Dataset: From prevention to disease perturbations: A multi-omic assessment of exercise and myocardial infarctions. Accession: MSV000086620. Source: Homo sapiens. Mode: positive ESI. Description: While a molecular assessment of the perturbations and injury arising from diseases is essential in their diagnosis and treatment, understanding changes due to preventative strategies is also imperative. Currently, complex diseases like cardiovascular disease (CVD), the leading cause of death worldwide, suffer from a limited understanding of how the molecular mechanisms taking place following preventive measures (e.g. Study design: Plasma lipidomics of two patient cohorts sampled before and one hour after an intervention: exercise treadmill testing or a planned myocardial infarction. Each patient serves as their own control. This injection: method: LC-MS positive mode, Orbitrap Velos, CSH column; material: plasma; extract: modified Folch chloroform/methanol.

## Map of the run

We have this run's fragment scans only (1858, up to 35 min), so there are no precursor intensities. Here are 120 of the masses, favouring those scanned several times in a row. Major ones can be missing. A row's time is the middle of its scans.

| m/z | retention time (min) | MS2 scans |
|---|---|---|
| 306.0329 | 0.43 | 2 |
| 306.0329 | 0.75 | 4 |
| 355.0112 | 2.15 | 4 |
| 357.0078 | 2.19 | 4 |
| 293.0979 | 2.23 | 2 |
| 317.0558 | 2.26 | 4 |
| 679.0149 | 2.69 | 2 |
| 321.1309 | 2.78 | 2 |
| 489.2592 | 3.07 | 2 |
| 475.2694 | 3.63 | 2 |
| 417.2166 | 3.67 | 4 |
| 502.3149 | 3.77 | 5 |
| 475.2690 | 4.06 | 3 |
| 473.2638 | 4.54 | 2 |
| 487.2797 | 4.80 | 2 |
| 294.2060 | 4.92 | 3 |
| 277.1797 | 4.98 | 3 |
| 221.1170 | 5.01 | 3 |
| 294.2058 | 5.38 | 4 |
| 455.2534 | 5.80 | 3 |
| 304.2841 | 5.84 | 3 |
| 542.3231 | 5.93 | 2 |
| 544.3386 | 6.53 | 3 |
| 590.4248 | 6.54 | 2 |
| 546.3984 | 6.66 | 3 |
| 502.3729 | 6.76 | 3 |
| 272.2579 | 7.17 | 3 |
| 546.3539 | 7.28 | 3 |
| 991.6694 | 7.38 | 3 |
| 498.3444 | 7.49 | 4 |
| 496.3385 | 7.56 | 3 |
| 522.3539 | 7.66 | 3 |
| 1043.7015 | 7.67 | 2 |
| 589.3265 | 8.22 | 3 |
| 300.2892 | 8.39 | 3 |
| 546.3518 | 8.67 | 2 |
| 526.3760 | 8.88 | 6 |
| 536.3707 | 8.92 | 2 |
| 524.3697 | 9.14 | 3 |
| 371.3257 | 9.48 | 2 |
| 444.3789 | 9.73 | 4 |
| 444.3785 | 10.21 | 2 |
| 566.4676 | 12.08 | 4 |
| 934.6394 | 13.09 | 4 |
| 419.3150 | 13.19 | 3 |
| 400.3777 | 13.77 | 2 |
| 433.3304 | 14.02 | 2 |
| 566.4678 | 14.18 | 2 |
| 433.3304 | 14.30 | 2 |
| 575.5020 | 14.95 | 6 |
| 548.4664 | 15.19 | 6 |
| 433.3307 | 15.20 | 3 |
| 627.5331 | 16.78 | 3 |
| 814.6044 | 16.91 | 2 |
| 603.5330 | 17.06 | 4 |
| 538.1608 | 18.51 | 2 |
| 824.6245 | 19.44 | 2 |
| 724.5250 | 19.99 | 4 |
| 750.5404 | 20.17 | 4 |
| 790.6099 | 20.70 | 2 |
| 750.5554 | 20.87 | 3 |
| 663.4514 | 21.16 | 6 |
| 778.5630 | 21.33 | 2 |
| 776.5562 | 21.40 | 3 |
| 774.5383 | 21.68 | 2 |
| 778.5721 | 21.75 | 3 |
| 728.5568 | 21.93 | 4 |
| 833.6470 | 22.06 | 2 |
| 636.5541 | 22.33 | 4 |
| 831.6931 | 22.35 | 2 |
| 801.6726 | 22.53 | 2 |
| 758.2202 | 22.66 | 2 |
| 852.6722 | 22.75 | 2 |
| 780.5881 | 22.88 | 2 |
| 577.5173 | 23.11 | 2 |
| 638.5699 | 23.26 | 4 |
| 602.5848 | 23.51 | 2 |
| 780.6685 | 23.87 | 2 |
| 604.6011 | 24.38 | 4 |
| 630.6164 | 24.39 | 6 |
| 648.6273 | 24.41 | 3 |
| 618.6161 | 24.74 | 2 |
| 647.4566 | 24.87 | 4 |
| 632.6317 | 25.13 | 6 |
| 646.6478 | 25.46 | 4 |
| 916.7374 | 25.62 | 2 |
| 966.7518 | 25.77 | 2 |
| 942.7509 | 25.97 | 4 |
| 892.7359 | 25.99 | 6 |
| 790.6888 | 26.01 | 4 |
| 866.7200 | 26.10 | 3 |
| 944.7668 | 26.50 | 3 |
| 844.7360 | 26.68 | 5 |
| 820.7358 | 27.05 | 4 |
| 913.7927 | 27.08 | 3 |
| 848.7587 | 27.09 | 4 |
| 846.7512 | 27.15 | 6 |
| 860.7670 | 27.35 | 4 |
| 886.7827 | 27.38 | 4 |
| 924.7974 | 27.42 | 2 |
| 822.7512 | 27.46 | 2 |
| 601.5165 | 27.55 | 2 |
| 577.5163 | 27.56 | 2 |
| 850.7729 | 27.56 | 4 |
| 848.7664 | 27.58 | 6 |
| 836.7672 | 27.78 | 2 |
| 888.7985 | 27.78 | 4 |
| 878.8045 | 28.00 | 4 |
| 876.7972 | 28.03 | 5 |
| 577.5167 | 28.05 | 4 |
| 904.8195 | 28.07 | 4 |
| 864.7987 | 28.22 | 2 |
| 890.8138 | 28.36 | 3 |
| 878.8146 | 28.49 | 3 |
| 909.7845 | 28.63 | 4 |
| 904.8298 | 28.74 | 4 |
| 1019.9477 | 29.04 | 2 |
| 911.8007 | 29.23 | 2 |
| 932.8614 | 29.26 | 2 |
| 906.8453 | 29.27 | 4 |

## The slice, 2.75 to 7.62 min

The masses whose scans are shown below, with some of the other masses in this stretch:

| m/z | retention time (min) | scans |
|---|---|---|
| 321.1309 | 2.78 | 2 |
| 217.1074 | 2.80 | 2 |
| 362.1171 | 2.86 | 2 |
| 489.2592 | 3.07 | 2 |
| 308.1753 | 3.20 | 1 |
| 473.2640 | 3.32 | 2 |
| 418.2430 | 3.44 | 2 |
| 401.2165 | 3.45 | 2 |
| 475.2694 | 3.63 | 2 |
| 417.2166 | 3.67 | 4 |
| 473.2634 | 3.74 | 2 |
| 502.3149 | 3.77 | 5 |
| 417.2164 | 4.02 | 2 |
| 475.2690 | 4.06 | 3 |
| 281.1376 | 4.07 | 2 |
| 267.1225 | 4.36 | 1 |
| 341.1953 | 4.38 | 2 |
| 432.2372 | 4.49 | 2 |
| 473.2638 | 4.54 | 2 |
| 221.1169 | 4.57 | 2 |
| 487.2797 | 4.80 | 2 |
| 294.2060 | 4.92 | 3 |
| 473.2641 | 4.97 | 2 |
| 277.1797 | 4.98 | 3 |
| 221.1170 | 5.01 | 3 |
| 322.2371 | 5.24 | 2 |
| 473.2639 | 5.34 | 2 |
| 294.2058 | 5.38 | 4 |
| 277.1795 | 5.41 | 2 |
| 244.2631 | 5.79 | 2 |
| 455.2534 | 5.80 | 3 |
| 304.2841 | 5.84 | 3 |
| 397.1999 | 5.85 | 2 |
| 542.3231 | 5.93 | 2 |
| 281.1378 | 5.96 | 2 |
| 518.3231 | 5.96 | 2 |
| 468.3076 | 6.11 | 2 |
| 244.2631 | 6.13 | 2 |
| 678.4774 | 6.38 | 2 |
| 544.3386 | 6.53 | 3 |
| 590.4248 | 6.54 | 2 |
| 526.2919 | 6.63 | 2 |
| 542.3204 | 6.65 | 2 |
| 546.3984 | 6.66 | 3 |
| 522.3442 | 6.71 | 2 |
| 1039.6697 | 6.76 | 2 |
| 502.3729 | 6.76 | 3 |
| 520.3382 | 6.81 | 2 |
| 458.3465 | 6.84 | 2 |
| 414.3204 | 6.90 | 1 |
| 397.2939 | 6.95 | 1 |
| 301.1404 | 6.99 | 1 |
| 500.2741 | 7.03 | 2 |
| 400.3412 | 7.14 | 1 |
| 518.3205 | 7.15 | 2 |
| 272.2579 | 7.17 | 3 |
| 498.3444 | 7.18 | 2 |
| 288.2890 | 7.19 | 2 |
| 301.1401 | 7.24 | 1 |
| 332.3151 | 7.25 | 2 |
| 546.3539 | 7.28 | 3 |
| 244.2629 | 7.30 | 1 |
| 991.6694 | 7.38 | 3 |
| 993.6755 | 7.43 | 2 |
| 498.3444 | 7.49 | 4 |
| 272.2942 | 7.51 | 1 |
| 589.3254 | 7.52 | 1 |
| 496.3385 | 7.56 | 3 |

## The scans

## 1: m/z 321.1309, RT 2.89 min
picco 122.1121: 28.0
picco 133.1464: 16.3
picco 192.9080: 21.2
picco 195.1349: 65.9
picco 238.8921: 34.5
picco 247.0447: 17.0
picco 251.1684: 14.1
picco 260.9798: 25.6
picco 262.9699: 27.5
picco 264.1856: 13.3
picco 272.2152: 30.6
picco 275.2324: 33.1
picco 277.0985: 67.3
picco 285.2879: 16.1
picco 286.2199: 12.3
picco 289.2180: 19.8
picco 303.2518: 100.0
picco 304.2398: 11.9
No confident match or formula.

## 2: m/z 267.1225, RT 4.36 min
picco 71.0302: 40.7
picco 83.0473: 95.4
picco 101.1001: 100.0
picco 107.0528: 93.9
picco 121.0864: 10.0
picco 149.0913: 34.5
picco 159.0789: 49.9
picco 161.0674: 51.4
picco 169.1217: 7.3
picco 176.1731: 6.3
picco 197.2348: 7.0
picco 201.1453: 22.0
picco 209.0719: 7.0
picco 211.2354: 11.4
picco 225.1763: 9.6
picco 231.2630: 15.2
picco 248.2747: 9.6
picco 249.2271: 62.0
Low-mass fragments fit 149.0913 C5H13N2O3+, 121.0864 C5H13O3+.

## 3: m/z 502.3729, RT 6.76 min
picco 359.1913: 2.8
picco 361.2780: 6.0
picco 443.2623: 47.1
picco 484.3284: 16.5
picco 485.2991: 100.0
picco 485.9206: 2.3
Ion formula probably C27H52NO7+. This scan alone may not settle the call. Some main peaks are unassigned, so the spectrum may be mixed.

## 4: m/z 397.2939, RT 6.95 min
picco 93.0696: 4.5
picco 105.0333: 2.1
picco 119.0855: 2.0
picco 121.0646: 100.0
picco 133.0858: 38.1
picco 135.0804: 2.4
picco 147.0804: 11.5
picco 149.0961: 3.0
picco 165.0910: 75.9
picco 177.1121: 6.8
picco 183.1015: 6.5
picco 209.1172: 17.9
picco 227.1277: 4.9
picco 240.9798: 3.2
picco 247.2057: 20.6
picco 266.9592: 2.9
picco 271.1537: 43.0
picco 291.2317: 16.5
[M+H]+ of C23H40O5; a weak lead is nonoxynol 4, CCCCCCCCCc1ccc(OCCOCCOCCOCCO)cc1 or something close to it.
Annotated peaks: 291.2317: C19H31O2+; 271.1537: C14H23O5+; 247.2057: C17H27O+; 227.1277: C12H19O4+; 209.1172: C12H17O3+; 183.1015: C10H15O3+; 165.0910: C10H13O2+; 147.0804: C10H11O+; 121.0646: C8H9O+; 93.0696: C7H9+
Possible structures for C23H40O5 [M+H]+ (probability): nonoxynol 4, CCCCCCCCCc1ccc(OCCOCCOCCOCCO)cc1 8%; CCCCCCC(C)(C)c1ccc(OCCOCCOCCOCCO)cc1 6%; something else 86%

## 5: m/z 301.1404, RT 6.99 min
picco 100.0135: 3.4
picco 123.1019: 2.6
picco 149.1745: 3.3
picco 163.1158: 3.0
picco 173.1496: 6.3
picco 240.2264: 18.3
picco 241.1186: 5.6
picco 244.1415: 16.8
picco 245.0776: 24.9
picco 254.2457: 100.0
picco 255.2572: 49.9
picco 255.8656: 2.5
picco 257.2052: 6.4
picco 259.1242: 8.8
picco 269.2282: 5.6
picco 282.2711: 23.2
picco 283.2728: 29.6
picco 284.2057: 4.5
Ion formula probably C16H22NaO4+.

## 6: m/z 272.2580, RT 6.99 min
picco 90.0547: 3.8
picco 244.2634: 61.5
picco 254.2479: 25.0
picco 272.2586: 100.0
Likely formula C16H33NO2 ([M+H]+, ion C16H34NO2+).
Annotated peaks: 272.2586: C16H34NO2+ (precursor); 254.2479: C16H32NO+ loss of H2O; 244.2634: C15H34NO+ loss of CO; 90.0547: C3H8NO2+

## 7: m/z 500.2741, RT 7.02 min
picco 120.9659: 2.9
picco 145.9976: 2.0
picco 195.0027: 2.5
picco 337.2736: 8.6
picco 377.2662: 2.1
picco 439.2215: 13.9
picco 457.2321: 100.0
Tentatively the lipid LPE 18:2 (C23H44NO7P, [M+Na]+).
Annotated peaks: 457.2321: C21H39NaO7P+ loss of C2H5N; 439.2215: C21H37NaO6P+ loss of C2H7NO; 337.2736: C21H37O3+

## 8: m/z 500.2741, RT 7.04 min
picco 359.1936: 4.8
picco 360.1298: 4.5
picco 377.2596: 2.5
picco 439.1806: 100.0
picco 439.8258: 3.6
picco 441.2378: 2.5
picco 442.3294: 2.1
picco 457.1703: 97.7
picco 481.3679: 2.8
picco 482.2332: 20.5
Ion formula C23H44NNaO7P+; adduct and structure open. This scan alone may not settle the call. Some main peaks are unassigned, so the spectrum may be mixed.

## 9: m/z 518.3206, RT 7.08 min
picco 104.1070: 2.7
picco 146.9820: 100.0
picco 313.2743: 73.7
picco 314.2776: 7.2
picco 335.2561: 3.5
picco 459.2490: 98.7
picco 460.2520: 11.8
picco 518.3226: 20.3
Tentatively the lipid LPC 16:0 (C24H50NO7P, [M+Na]+).
Annotated peaks: 518.3226: C24H50NNaO7P+ (precursor); 459.2490: C21H41NaO7P+ loss of C3H9N; 313.2743: C19H37O3+; 146.9820: C2H5NaO4P+

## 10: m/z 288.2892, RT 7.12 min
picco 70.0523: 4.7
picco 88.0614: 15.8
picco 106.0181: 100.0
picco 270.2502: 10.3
Ion formula C17H38NO2+; adduct and structure open.

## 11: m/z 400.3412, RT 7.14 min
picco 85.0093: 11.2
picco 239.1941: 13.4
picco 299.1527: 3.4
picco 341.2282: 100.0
Ion formula C23H46NO4+; adduct and structure open. This scan alone may not settle the call. Some main peaks are unassigned, so the spectrum may be mixed.

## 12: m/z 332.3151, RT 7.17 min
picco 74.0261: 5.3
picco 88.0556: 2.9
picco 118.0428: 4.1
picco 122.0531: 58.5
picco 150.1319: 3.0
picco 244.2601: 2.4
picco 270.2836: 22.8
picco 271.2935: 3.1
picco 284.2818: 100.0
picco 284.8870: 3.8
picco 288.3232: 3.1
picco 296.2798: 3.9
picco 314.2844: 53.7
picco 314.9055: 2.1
Ion formula probably C19H42NO3+. This scan alone may not settle the call.

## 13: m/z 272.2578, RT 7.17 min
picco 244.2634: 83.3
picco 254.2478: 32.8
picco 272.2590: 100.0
Likely formula C16H33NO2 ([M+H]+, ion C16H34NO2+).
Annotated peaks: 272.2590: C16H34NO2+ (precursor); 254.2478: C16H32NO+ loss of H2O; 244.2634: C15H34NO+ loss of CO

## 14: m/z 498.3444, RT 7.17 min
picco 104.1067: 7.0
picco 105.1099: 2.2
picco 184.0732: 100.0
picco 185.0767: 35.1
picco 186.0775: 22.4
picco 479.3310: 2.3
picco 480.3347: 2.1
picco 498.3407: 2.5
Ion formula probably C24H51NO7P+. What was isolated is the M+2 isotope of that ion.

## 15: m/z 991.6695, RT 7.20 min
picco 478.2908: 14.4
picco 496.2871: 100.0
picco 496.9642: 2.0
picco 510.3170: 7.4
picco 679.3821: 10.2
Ion formula probably C48H101N2O14P2+. This scan alone may not settle the call.
Annotated peaks: 478.2908: C23H45NO7P+

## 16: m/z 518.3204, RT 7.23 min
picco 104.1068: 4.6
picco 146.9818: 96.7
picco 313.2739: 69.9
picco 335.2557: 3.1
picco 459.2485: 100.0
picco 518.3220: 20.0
Tentatively the lipid LPC 16:0 (C24H50NO7P, [M+Na]+).
Annotated peaks: 518.3220: C24H50NNaO7P+ (precursor); 459.2485: C21H41NaO7P+ loss of C3H9N; 313.2739: C19H37O3+; 146.9818: C2H5NaO4P+; 104.1068: C5H14NO+

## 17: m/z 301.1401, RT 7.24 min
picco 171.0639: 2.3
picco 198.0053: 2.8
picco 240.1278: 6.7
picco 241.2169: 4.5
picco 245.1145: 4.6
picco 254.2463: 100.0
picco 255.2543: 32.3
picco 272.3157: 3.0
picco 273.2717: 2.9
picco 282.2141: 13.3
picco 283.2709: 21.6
Ion formula probably C16H22NaO4+. This scan alone may not settle the call. Some main peaks are unassigned, so the spectrum may be mixed.

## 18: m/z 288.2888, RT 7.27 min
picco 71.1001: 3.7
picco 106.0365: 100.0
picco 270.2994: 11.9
Ion formula C17H38NO2+; adduct and structure open.

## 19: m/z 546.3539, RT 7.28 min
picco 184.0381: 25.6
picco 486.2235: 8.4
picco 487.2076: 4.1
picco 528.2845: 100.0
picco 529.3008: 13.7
Ion formula C28H53NO7P+; adduct and structure open. This scan alone may not settle the call. Some main peaks are unassigned, so the spectrum may be mixed.

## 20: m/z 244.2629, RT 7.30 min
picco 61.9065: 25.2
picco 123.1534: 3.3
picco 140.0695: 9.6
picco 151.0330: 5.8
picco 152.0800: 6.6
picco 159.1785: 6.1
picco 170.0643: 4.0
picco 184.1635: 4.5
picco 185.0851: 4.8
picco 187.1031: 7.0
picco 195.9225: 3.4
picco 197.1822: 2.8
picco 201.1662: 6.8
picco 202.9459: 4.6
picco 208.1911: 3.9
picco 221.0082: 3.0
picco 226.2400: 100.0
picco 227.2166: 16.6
Ion formula probably C15H34NO+. Some main peaks are unassigned, so the spectrum may be mixed.

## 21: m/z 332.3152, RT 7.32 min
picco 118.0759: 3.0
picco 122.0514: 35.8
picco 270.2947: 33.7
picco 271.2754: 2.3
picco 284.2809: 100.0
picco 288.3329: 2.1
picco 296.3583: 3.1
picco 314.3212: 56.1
Ion formula probably C19H42NO3+. This scan alone may not settle the call. Some main peaks are unassigned, so the spectrum may be mixed.

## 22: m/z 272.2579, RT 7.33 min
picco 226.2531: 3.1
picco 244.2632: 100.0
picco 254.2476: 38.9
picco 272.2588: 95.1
Likely formula C16H33NO2 ([M+H]+, ion C16H34NO2+).
Annotated peaks: 272.2588: C16H34NO2+ (precursor); 254.2476: C16H32NO+ loss of H2O; 244.2632: C15H34NO+ loss of CO

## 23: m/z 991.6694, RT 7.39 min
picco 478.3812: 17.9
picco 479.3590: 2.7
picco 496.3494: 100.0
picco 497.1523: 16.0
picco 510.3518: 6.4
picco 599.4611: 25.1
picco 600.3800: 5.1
Ion formula C48H101N2O14P2+; adduct and structure open. This scan alone may not settle the call.
Annotated peaks: 600.3800: C28H60NO8P2+

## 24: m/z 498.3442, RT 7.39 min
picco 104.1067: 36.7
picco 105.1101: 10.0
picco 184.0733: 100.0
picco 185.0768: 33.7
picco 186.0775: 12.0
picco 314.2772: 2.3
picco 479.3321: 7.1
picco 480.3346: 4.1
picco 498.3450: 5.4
Ion formula C24H51NO7P+; adduct and structure open. Likely class: Glycerophospholipids. What was isolated is the M+2 isotope of that ion.

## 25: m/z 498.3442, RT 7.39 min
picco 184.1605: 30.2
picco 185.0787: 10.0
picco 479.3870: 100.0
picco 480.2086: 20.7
Ion formula C24H51NO7P+; adduct and structure open. What was isolated is the M+2 isotope of that ion.

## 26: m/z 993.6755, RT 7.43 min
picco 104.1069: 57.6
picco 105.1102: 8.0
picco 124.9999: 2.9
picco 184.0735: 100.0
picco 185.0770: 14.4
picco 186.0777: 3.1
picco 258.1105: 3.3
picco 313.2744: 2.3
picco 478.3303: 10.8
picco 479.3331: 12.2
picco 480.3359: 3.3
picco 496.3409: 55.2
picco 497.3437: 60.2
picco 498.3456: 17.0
Ion formula probably C48H101N2O14P2+. What was isolated is the M+2 isotope of that ion.

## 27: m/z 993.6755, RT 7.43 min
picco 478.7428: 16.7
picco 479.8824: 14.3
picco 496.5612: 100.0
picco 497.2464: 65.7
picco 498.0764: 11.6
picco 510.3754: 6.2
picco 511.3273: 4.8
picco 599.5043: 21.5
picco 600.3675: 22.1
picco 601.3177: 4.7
Ion formula C48H101N2O14P2+; adduct and structure open. What was isolated is the M+2 isotope of that ion.

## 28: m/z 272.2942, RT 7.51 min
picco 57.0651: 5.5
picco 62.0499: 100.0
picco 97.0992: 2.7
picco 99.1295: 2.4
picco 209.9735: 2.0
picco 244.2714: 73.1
Ion formula probably C17H38NO+. This scan alone may not settle the call.

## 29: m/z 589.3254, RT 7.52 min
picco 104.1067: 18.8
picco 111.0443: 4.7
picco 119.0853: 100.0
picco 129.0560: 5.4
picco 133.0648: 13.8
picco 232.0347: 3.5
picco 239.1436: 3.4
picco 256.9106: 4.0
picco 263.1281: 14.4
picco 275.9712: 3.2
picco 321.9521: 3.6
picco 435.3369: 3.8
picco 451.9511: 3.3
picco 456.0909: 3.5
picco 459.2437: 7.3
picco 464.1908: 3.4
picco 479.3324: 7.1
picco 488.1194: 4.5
Low-mass fragments fit 119.0853 C9H11+, 104.1067 C5H14NO+.

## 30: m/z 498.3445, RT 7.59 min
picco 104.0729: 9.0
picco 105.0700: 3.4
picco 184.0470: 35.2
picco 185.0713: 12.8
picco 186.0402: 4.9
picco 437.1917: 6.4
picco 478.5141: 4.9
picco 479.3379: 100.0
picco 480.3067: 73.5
Ion formula C24H51NO7P+; adduct and structure open. Likely class: Glycerophospholipids. What was isolated is the M+2 isotope of that ion.

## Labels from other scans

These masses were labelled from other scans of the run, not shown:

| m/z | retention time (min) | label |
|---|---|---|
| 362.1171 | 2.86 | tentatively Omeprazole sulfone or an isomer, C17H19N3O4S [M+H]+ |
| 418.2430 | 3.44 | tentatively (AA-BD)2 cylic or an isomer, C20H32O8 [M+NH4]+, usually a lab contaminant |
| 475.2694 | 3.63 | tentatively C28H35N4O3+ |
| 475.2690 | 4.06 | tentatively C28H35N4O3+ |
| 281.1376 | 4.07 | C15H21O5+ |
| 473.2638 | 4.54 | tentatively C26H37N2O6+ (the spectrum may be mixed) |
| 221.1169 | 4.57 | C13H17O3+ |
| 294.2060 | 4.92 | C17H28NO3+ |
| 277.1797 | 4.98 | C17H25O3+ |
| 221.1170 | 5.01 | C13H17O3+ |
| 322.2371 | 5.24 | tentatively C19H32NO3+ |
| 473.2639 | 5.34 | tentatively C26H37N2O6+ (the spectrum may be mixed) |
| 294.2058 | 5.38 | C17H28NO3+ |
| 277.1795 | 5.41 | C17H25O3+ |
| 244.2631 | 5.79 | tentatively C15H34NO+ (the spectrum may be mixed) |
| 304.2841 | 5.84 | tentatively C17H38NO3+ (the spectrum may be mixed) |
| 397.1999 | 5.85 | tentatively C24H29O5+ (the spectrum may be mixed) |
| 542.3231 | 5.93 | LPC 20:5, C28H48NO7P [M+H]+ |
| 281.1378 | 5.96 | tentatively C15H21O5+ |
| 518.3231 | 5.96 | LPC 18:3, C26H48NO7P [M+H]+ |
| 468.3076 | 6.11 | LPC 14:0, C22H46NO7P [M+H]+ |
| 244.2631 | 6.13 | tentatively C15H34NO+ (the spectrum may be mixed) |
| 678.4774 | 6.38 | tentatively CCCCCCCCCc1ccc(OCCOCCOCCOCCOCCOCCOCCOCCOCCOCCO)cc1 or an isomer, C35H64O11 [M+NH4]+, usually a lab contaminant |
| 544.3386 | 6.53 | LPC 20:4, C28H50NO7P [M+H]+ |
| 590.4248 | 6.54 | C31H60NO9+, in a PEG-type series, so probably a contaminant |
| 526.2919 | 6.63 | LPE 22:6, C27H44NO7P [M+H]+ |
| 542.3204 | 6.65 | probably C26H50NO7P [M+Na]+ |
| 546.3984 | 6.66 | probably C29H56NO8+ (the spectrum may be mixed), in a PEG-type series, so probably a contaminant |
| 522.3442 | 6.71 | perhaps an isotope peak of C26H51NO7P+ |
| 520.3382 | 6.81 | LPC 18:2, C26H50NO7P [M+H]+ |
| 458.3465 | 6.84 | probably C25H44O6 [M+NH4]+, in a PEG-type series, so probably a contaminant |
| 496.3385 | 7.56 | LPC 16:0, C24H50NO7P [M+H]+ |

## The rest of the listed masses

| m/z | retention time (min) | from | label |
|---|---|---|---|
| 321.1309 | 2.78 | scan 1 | unknown |
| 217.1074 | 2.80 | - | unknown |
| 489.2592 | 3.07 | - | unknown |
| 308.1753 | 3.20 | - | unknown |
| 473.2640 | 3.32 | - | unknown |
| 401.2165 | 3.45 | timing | probably [M+H]+ of the molecule that gives 418.2430 (tentatively (AA-BD)2 cylic or an isomer), usually a lab contaminant |
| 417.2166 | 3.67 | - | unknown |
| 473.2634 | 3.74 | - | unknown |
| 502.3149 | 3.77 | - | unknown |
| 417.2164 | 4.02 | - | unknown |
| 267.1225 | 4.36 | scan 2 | unknown |
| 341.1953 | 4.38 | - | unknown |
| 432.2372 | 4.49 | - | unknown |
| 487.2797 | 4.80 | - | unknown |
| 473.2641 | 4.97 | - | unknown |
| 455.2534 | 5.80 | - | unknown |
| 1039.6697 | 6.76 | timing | probably [2M+H]+ of the molecule that gives 520.3382 (LPC 18:2) |
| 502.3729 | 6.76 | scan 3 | tentatively C27H52NO7+ (the spectrum may be mixed), in a PEG-type series, so probably a contaminant |
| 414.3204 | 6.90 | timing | probably [M+NH4]+ of the molecule that gives 397.2939 (tentatively nonoxynol 4 or an isomer), usually a lab contaminant |
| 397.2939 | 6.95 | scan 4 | tentatively nonoxynol 4 or an isomer, C23H40O5 [M+H]+, usually a lab contaminant |
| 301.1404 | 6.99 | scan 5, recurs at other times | tentatively C16H22NaO4+ (perhaps background, or a peak's tail) |
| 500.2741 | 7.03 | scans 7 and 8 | tentatively LPE 18:2, C23H44NO7P [M+Na]+ |
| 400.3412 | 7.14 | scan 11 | probably C23H46NO4+ (the spectrum may be mixed) |
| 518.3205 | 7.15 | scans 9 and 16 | tentatively LPC 16:0, C24H50NO7P [M+Na]+ |
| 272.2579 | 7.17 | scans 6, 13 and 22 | probably C16H33NO2 [M+H]+ |
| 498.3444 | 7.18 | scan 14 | perhaps an isotope peak of C24H51NO7P+ |
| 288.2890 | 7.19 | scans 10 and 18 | probably C17H38NO2+ |
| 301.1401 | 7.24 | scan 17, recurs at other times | tentatively C16H22NaO4+ (the spectrum may be mixed) (perhaps background, or a peak's tail) |
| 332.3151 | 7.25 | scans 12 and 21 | tentatively C19H42NO3+ |
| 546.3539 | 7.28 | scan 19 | probably C28H53NO7P+ (the spectrum may be mixed) |
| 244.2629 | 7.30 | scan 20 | tentatively C15H34NO+ (the spectrum may be mixed) |
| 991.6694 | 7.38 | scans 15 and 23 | tentatively C48H101N2O14P2+ |
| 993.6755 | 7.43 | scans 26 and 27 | perhaps an isotope peak of C48H101N2O14P2+ |
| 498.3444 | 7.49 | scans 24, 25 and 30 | perhaps an isotope peak of C24H51NO7P+ |
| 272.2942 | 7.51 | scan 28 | tentatively C17H38NO+ |
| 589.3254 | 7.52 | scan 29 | unknown |

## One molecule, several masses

- At 3.44 min, 2 masses probably come from one molecule, tentatively (AA-BD)2 cylic or an isomer (C20H32O8), usually a lab contaminant: 418.2430 [M+NH4]+ and 401.2165 [M+H]+.
- At 6.81 min, 2 masses probably come from one molecule, LPC 18:2 (C26H50NO7P): 520.3382 [M+H]+ and 1039.6697 [2M+H]+.
- At 6.95 min, 2 masses probably come from one molecule, tentatively nonoxynol 4 or an isomer (C23H40O5), usually a lab contaminant: 397.2939 [M+H]+ and 414.3204 [M+NH4]+.